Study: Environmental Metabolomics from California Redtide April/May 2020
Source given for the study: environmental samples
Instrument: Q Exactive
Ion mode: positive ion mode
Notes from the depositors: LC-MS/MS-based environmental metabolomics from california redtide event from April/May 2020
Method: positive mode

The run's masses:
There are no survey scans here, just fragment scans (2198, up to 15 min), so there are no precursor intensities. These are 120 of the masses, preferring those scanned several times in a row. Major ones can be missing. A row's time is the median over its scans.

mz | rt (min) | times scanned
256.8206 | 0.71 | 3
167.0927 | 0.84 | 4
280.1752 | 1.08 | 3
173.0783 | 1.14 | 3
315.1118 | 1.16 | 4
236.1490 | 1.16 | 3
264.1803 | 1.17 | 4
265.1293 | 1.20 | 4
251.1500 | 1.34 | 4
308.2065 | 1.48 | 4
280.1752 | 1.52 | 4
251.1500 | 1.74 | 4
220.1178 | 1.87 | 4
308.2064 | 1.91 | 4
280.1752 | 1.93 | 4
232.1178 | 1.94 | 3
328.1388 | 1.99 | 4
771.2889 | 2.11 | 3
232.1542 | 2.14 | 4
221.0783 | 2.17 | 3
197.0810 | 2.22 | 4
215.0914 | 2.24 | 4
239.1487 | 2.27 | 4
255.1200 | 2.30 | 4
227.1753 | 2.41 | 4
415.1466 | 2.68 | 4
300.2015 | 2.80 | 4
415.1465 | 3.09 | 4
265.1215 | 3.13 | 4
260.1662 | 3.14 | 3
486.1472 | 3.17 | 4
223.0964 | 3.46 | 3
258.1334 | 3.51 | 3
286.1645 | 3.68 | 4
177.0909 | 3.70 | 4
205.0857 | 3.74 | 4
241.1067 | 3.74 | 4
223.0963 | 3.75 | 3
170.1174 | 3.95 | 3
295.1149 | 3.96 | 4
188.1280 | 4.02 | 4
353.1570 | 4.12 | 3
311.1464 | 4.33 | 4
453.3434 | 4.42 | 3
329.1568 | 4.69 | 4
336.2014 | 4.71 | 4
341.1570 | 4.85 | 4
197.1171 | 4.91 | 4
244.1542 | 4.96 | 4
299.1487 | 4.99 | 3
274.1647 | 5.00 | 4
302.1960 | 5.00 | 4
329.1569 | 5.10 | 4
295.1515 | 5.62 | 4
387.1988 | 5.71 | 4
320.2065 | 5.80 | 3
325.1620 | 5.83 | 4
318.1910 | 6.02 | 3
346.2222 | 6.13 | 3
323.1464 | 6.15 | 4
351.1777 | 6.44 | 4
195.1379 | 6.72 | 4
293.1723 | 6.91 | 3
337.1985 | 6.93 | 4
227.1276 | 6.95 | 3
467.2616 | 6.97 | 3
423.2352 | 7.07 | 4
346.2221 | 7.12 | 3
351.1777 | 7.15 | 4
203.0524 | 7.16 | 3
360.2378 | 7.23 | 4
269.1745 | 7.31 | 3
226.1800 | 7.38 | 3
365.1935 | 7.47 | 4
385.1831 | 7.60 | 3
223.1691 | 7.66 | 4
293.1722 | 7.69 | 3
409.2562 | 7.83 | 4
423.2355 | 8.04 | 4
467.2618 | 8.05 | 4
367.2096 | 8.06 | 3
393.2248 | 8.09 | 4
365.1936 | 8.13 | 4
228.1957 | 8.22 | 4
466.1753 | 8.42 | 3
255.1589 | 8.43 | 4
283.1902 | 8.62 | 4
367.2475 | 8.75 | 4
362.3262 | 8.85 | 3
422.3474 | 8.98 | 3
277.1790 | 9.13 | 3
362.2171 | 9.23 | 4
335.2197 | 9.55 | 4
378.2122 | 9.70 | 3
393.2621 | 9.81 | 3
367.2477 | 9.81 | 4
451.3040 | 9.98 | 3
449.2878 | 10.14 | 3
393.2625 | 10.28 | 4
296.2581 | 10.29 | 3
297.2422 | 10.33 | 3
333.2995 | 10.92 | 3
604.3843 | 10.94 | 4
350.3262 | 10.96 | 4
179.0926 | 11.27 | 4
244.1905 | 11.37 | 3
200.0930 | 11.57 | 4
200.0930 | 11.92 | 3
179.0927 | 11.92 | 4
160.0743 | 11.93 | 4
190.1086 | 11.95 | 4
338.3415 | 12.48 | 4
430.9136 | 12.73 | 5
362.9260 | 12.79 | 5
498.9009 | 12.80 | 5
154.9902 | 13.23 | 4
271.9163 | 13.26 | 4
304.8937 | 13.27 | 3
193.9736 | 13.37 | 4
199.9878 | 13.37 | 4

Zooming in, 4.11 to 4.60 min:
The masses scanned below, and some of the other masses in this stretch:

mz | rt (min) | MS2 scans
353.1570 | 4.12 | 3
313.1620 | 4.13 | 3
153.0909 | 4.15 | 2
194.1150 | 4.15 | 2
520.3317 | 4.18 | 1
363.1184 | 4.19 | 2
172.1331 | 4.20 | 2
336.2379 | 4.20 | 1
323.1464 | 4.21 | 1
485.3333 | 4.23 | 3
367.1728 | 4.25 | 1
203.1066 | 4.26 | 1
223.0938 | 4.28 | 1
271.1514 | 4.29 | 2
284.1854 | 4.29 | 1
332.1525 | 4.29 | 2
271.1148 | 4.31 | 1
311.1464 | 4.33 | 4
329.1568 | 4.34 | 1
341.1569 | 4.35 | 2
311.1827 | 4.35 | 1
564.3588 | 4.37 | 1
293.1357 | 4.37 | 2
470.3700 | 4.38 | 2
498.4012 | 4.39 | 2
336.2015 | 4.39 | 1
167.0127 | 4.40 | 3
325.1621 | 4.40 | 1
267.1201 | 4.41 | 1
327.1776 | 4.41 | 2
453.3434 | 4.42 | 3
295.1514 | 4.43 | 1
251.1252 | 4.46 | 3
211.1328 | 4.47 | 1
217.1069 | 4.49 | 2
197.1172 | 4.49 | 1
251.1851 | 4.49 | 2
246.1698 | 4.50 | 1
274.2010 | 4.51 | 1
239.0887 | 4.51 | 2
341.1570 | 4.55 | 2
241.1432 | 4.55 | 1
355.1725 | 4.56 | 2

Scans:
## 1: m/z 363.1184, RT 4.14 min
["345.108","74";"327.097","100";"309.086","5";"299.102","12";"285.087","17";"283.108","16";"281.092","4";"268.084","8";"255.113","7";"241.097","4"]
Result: Ion C17H19N2O7+, likely [M+H]+ of C17H18N2O7; structure open. (p = 0.84)

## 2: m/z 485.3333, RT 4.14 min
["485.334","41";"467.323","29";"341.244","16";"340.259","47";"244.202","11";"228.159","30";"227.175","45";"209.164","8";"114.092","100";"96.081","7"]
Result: Ion C24H45N4O6+, likely [M+H]+ of C24H44N4O6; structure open. (p = 0.92) Likely class: Carboxylic acids and derivatives.

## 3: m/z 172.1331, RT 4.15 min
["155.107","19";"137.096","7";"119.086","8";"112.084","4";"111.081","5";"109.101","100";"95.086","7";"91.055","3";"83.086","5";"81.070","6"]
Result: Peaks explained: 155.107 C9H15O2+, 119.086 C9H11+, 109.101 C8H13+. Ion C9H18NO2+, likely [M+NH4]+ of C9H14O2; structure open. (p = 0.83)

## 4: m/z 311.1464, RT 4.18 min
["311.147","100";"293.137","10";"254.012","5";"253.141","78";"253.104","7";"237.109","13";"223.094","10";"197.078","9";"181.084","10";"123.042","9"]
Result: Losses from the precursor: H2O to 293.137. Ion C14H24NaO6+, likely [M+Na]+ of C14H24O6; structure open. (p = 0.78)

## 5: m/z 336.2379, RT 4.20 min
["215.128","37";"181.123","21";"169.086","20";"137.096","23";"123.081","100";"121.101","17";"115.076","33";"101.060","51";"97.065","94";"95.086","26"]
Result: Ion C16H34NO6+, likely [M+NH4]+ of C16H30O6; structure open. (p = 0.77)

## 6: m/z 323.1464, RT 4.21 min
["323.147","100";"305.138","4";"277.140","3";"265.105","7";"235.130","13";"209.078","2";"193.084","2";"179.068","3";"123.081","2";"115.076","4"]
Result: Losses from the precursor: H2O to 305.138. Fragment formulas: 265.105 C12H18NaO5+, 235.130 C12H20NaO3+, 179.068 C8H12NaO3+, 115.076 C6H11O2+. Ion C15H24NaO6+, likely [M+Na]+ of C15H24O6; structure open. (p = 0.85)

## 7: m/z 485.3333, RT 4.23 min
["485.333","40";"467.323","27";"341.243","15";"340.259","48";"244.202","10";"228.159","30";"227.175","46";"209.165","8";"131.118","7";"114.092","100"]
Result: Ion C24H45N4O6+, likely [M+H]+ of C24H44N4O6; structure open. (p = 0.92) Likely class: Carboxylic acids and derivatives.

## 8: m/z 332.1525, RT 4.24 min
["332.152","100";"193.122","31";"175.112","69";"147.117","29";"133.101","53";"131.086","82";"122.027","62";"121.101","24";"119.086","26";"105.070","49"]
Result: Ion C15H26NO5S+, likely [M+H]+ of C15H25NO5S; structure open. (p = 0.74)

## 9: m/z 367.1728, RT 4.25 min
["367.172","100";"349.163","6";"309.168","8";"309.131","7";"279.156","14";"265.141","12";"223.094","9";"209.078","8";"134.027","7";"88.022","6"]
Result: Losses from the precursor: H2O to 349.163. Assigned ions: 309.168 C15H26NaO5+, 265.141 C13H22NaO4+, 223.094 C10H16NaO4+, 209.078 C9H14NaO4+. Tentative composition C17H28NaO7+. (p = 0.60)

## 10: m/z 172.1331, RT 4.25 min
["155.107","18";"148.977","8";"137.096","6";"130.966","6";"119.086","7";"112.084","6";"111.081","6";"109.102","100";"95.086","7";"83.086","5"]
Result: Assigned ions: 155.107 C9H15O2+, 109.102 C8H13+. Ion C9H18NO2+, likely [M+NH4]+ of C9H14O2; structure open. (p = 0.82)

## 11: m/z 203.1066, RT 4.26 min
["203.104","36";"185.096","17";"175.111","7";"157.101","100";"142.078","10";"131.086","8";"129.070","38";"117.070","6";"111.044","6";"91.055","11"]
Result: Assigned ions: 157.101 C12H13+, 129.070 C10H9+. Composition C13H15O2+; not identified further. (p = 1.00)

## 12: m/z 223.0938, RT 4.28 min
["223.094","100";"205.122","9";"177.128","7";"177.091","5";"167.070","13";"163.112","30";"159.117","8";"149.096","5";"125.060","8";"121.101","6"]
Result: Ion C10H16NaO4+, likely [M+Na]+ of C10H16O4; structure open.

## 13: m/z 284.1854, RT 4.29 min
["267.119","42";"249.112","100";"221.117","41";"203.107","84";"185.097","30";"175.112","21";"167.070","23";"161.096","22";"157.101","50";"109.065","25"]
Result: Tentative composition C15H26NO4+. (p = 0.65)

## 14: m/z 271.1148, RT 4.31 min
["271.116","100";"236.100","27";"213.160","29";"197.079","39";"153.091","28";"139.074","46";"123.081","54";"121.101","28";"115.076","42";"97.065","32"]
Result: Composition C11H20NaO6+; not identified further. Another ion of the same compound would help confirm this. (p = 0.91)

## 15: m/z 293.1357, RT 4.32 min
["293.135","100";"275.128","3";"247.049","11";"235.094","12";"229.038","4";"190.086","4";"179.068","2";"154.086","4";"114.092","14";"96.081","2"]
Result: Tentative composition C14H22NaO5+. Another ion of the same compound would help confirm this.

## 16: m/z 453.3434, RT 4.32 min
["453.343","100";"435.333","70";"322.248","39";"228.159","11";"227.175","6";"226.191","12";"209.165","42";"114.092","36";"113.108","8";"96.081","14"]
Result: Fragment formulas: 435.333 C24H43N4O3+, 228.159 C12H22NO3+, 226.191 C12H24N3O+, 209.165 C12H21N2O+, 114.092 C6H12NO+, 96.081 C6H10N+. Composition C24H45N4O4+; not identified further. (p = 0.99) Likely class: Lactams.

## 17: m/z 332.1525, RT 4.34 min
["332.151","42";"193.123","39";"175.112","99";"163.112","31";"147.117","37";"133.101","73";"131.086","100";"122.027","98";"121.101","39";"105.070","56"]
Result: Ion C15H26NO5S+, likely [M+H]+ of C15H25NO5S; structure open. (p = 0.74)

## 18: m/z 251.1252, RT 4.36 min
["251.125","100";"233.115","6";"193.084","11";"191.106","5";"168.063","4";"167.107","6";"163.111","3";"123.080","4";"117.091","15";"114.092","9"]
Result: Losses from the precursor: H2O to 233.115, C2H4O2 to 191.106. Fragment formulas: 193.084 C9H14NaO3+, 167.107 C10H15O2+, 117.091 C6H13O2+. Tentative composition C12H20NaO4+. (p = 0.60).
Chance of each structure for C12H20O4 [M+Na]+:
- diethyl 2-pent-4-enylpropanedioate, C=CCCCC(C(=O)OCC)C(=O)OCC (0.14)
- not listed (0.86)

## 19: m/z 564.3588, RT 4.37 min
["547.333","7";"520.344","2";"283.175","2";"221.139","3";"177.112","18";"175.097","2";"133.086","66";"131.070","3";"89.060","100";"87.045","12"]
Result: Fragment formulas: 177.112 C8H17O4+, 133.086 C6H13O3+, 89.060 C4H9O2+. dodecaethylene glycol, C24H50O13, [M+NH4]+, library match (level 2). SMILES OCCOCCOCCOCCOCCOCCOCCOCCOCCOCCOCCOCCO. Belongs to Organic oxygen compounds / Organooxygen compounds.

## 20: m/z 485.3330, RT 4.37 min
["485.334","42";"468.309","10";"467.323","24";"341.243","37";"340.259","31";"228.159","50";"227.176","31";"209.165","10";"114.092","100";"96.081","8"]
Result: Ion C24H45N4O6+, likely [M+H]+ of C24H44N4O6; structure open. (p = 0.91) Likely class: Carboxylic acids and derivatives.

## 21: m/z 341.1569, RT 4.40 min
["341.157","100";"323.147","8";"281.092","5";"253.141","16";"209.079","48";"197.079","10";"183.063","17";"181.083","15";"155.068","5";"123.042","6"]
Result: Losses from the precursor: H2O to 323.147. Fragments: 253.141 C12H22NaO4+, 209.079 C9H14NaO4+, 183.063 C7H12NaO4+, 181.083 C8H14NaO3+. Tentative composition C15H26NaO7+. (p = 0.60)

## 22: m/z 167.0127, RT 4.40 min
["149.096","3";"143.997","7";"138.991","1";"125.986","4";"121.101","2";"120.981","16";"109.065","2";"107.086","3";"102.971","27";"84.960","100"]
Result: Likely inorganic or metal-containing ion. (p = 0.80)

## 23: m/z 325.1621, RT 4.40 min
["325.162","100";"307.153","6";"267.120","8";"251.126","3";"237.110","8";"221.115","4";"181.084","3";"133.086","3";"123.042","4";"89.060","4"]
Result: Losses from the precursor: H2O to 307.153. Tentative composition C15H26NaO6+. (p = 0.81)

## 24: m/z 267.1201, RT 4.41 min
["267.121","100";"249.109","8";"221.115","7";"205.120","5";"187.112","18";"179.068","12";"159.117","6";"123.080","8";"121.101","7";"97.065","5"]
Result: Losses from the precursor: H2O to 249.109, CH2O2 to 221.115. Tentative composition C12H20NaO5+. A better scan would help confirm this. (p = 0.82)

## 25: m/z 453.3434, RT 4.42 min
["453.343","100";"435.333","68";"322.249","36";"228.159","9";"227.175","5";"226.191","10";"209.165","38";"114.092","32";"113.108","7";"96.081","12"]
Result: Composition C24H45N4O4+; not identified further. (p = 0.99) Likely class: Lactams.

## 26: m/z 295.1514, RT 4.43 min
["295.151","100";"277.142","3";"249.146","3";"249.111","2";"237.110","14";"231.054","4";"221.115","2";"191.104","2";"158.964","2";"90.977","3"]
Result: Losses from the precursor: H2O to 277.142, CH2O2 to 249.146, C2H6O to 249.111. Tentative composition C14H24NaO5+. (p = 0.63)

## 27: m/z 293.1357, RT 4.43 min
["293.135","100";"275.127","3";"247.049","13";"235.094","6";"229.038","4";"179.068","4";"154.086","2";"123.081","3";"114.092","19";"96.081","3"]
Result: Losses from the precursor: H2O to 275.127. Tentative composition C14H22NaO5+. Another ion of the same compound would help confirm this.

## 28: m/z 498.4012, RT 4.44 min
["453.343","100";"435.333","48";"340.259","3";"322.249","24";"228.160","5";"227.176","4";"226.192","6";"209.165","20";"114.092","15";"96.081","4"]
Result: Losses from the precursor: C2H7N to 453.343. By mass alone: 114.092 C6H12NO+. No confident formula. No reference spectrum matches.

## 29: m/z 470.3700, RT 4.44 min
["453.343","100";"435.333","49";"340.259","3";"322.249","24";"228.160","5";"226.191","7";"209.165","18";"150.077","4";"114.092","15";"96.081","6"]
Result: Losses from the precursor: H2O + NH3 to 435.333. Tentatively O=C1CCCCCNC(=O)CCCCCNC(=O)CCCCCNC(=O)CCCCCN1 (C24H44N4O4, [M+NH4]+). (p = 0.63). Likely class: Lactams.
Chance of each structure for C24H44N4O4 [M+NH4]+:
- O=C1CCCCCNC(=O)CCCCCNC(=O)CCCCCNC(=O)CCCCCN1 (0.63)
- not listed (0.37)

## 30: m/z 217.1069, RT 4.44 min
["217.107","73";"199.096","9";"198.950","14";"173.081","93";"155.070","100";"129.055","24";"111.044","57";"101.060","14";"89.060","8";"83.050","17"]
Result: Composition C10H17O5+; not identified further. (p = 0.99)

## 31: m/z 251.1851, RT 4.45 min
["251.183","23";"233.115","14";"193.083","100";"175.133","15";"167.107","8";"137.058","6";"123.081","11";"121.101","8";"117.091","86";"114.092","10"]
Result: Composition C12H27O5+; not identified further. A better scan would help confirm this.

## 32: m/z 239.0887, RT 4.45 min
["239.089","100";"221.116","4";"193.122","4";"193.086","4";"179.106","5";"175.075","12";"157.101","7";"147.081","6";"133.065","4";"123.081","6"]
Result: Composition C10H16NaO5+; not identified further. Another ion of the same compound would help confirm this. (p = 0.98)

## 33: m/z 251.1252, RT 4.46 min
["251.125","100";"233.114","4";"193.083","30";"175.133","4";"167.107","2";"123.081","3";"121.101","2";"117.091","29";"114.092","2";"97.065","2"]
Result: Losses from the precursor: H2O to 233.114. Ion C12H20NaO4+, likely [M+Na]+ of C12H20O4; structure open. (p = 0.82)

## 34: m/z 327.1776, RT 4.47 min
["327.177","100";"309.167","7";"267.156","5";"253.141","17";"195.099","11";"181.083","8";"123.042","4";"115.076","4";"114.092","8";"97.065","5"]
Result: Losses from the precursor: C2H4O2 to 267.156. By mass alone: 115.076 C6H11O2+, 114.092 C6H12NO+, 97.065 C6H9O+. No confident formula. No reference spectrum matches.

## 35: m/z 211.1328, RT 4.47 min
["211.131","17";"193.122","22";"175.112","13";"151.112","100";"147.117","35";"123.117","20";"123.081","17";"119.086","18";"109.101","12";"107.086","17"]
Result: Assigned product ions: 151.112 C10H15O+, 147.117 C11H15+. Composition C12H19O3+; not identified further. (p = 1.00)

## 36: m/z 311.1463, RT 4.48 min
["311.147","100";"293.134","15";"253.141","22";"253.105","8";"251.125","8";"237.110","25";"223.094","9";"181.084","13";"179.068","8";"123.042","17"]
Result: Losses from the precursor: C2H4O2 to 251.125. Peaks explained: 253.141 C12H22NaO4+, 237.110 C11H18NaO4+. Ion C14H24NaO6+, likely [M+Na]+ of C14H24O6; structure open. (p = 0.82)

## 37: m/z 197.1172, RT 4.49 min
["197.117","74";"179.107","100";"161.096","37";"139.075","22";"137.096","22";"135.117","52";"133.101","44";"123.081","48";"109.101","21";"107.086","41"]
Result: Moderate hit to Loliolide, O1C(=O)C=C2C(C)(C)CC(O)CC12C; C11H16O3 as [M+H]+. The formula is firmer than the structure. Compound class: Organoheterocyclic compounds / Benzofurans.

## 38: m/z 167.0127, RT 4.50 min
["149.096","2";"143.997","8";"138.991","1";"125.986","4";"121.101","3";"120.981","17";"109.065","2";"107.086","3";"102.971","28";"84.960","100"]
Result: Likely inorganic or metal-containing ion. (p = 0.80)

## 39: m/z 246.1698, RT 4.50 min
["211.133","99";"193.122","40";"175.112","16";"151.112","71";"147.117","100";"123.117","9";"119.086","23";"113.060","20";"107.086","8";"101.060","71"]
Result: Comes out with scan 33, and the two masses fit one molecule, C12H20O4, as [M+Na]+ there and [M+NH4]+ here. The ion is then C12H24NO4+.

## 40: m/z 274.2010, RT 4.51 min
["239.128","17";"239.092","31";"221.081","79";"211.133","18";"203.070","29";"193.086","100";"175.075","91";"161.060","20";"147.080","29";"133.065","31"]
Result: Composition C14H28NO4+; not identified further. A better scan would help confirm this. Much of the strong signal is not assigned to this ion.

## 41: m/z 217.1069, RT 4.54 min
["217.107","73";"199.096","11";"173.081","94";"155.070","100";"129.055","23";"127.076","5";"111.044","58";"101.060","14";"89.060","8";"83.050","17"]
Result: Losses from the precursor: H2O to 199.096. Peaks explained: 173.081 C8H13O4+, 155.070 C8H11O3+, 111.044 C6H7O2+. Tentatively Lactone G (AA-DEG), O=C1CCCCC(=O)OCCOCCO1 (C10H16O5, [M+H]+). (p = 0.62).
Chance of each structure for C10H16O5 [M+H]+:
- Lactone G (AA-DEG), O=C1CCCCC(=O)OCCOCCO1 (0.62)
- not listed (0.38)

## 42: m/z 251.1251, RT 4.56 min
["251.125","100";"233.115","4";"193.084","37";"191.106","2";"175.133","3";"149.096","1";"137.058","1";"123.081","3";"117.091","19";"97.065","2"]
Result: Losses from the precursor: H2O to 233.115. Assigned ions: 233.115 C12H18NaO3+, 193.084 C9H14NaO3+, 175.133 C9H19O3+, 117.091 C6H13O2+. Ion C12H20NaO4+, likely [M+Na]+ of C12H20O4; structure open. (p = 0.81)

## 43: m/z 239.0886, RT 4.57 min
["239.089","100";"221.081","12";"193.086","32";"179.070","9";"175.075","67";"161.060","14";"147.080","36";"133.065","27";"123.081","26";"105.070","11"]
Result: Comes out with scan 41, and together they fit one molecule, C10H16O5, as [M+H]+ there and [M+Na]+ here. So this ion is probably C10H16NaO5+.

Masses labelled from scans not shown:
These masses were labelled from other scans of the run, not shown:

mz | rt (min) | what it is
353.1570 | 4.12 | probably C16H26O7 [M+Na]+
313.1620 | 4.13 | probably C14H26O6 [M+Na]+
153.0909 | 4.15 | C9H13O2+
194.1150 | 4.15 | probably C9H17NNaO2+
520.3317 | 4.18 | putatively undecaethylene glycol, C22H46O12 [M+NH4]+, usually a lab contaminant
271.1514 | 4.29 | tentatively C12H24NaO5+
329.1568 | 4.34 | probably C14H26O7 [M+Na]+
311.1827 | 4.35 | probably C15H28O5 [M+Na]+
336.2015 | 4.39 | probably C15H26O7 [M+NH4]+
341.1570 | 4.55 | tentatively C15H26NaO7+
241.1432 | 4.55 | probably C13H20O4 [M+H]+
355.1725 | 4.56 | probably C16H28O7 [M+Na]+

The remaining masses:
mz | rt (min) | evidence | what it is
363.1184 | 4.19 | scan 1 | probably C17H18N2O7 [M+H]+
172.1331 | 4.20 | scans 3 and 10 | probably C9H14O2 [M+NH4]+
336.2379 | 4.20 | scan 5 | probably C16H30O6 [M+NH4]+
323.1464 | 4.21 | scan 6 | probably C15H24O6 [M+Na]+
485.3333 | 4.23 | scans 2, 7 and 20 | probably C24H44N4O6 [M+H]+
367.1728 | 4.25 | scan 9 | tentatively C17H28NaO7+
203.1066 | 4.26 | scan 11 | C13H15O2+
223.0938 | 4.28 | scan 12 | probably C10H16O4 [M+Na]+
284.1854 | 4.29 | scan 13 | tentatively C15H26NO4+
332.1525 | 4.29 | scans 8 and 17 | probably C15H25NO5S [M+H]+
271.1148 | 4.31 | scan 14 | probably C11H20NaO6+
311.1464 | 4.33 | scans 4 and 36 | probably C14H24O6 [M+Na]+
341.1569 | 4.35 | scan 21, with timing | probably [M+Na]+ of the molecule that gives 336.2015 (C15H26O7)
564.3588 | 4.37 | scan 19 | putatively dodecaethylene glycol, C24H50O13 [M+NH4]+, usually a lab contaminant
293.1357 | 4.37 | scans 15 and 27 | tentatively C14H22NaO5+
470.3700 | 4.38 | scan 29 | tentatively O=C1CCCCCNC(=O)CCCCCNC(=O)CCCCCNC(=O)CCCCCN1, C24H44N4O4 [M+NH4]+, usually a lab contaminant
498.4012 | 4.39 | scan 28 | not assigned
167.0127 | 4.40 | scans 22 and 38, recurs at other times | probably an inorganic or metal-containing ion (perhaps background, or a peak's tail)
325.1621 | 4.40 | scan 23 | tentatively C15H26NaO6+
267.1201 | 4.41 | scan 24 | tentatively C12H20NaO5+
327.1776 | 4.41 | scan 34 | not assigned
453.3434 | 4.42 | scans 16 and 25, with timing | probably [M+H]+ of the molecule that gives 470.3700 (tentatively O=C1CCCCCNC(=O)CCCCCNC(=O)CCCCCNC(=O)CCCCCN1), usually a lab contaminant
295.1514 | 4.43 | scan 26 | tentatively C14H24NaO5+
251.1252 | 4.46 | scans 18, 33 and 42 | probably C12H20O4 [M+Na]+
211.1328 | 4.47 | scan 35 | C12H19O3+
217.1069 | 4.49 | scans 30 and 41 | tentatively Lactone G (AA-DEG), C10H16O5 [M+H]+, usually a lab contaminant
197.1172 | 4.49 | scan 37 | tentatively Loliolide or an isomer, C11H16O3 [M+H]+
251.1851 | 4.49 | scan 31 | probably C12H27O5+
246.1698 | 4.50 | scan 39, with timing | probably [M+NH4]+ of the molecule that gives 251.1252 (C12H20O4)
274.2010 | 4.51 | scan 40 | probably C14H28NO4+ (the spectrum may be mixed)
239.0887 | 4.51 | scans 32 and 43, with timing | probably [M+Na]+ of the molecule that gives 217.1069 (tentatively Lactone G (AA-DEG)), usually a lab contaminant

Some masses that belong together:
- At 4.38 min, 2 masses probably come from one molecule, tentatively O=C1CCCCCNC(=O)CCCCCNC(=O)CCCCCNC(=O)CCCCCN1 (C24H44N4O4), usually a lab contaminant: 470.3700 [M+NH4]+ and 453.3434 [M+H]+.
- At 4.39 min, 2 masses probably come from one molecule, C15H26O7: 336.2015 [M+NH4]+ and 341.1569 [M+Na]+.
- At 4.46 min, 2 masses probably come from one molecule, C12H20O4: 251.1252 [M+Na]+ and 246.1698 [M+NH4]+.
- At 4.49 min, 2 masses probably come from one molecule, tentatively Lactone G (AA-DEG) (C10H16O5), usually a lab contaminant: 217.1069 [M+H]+ and 239.0887 [M+Na]+.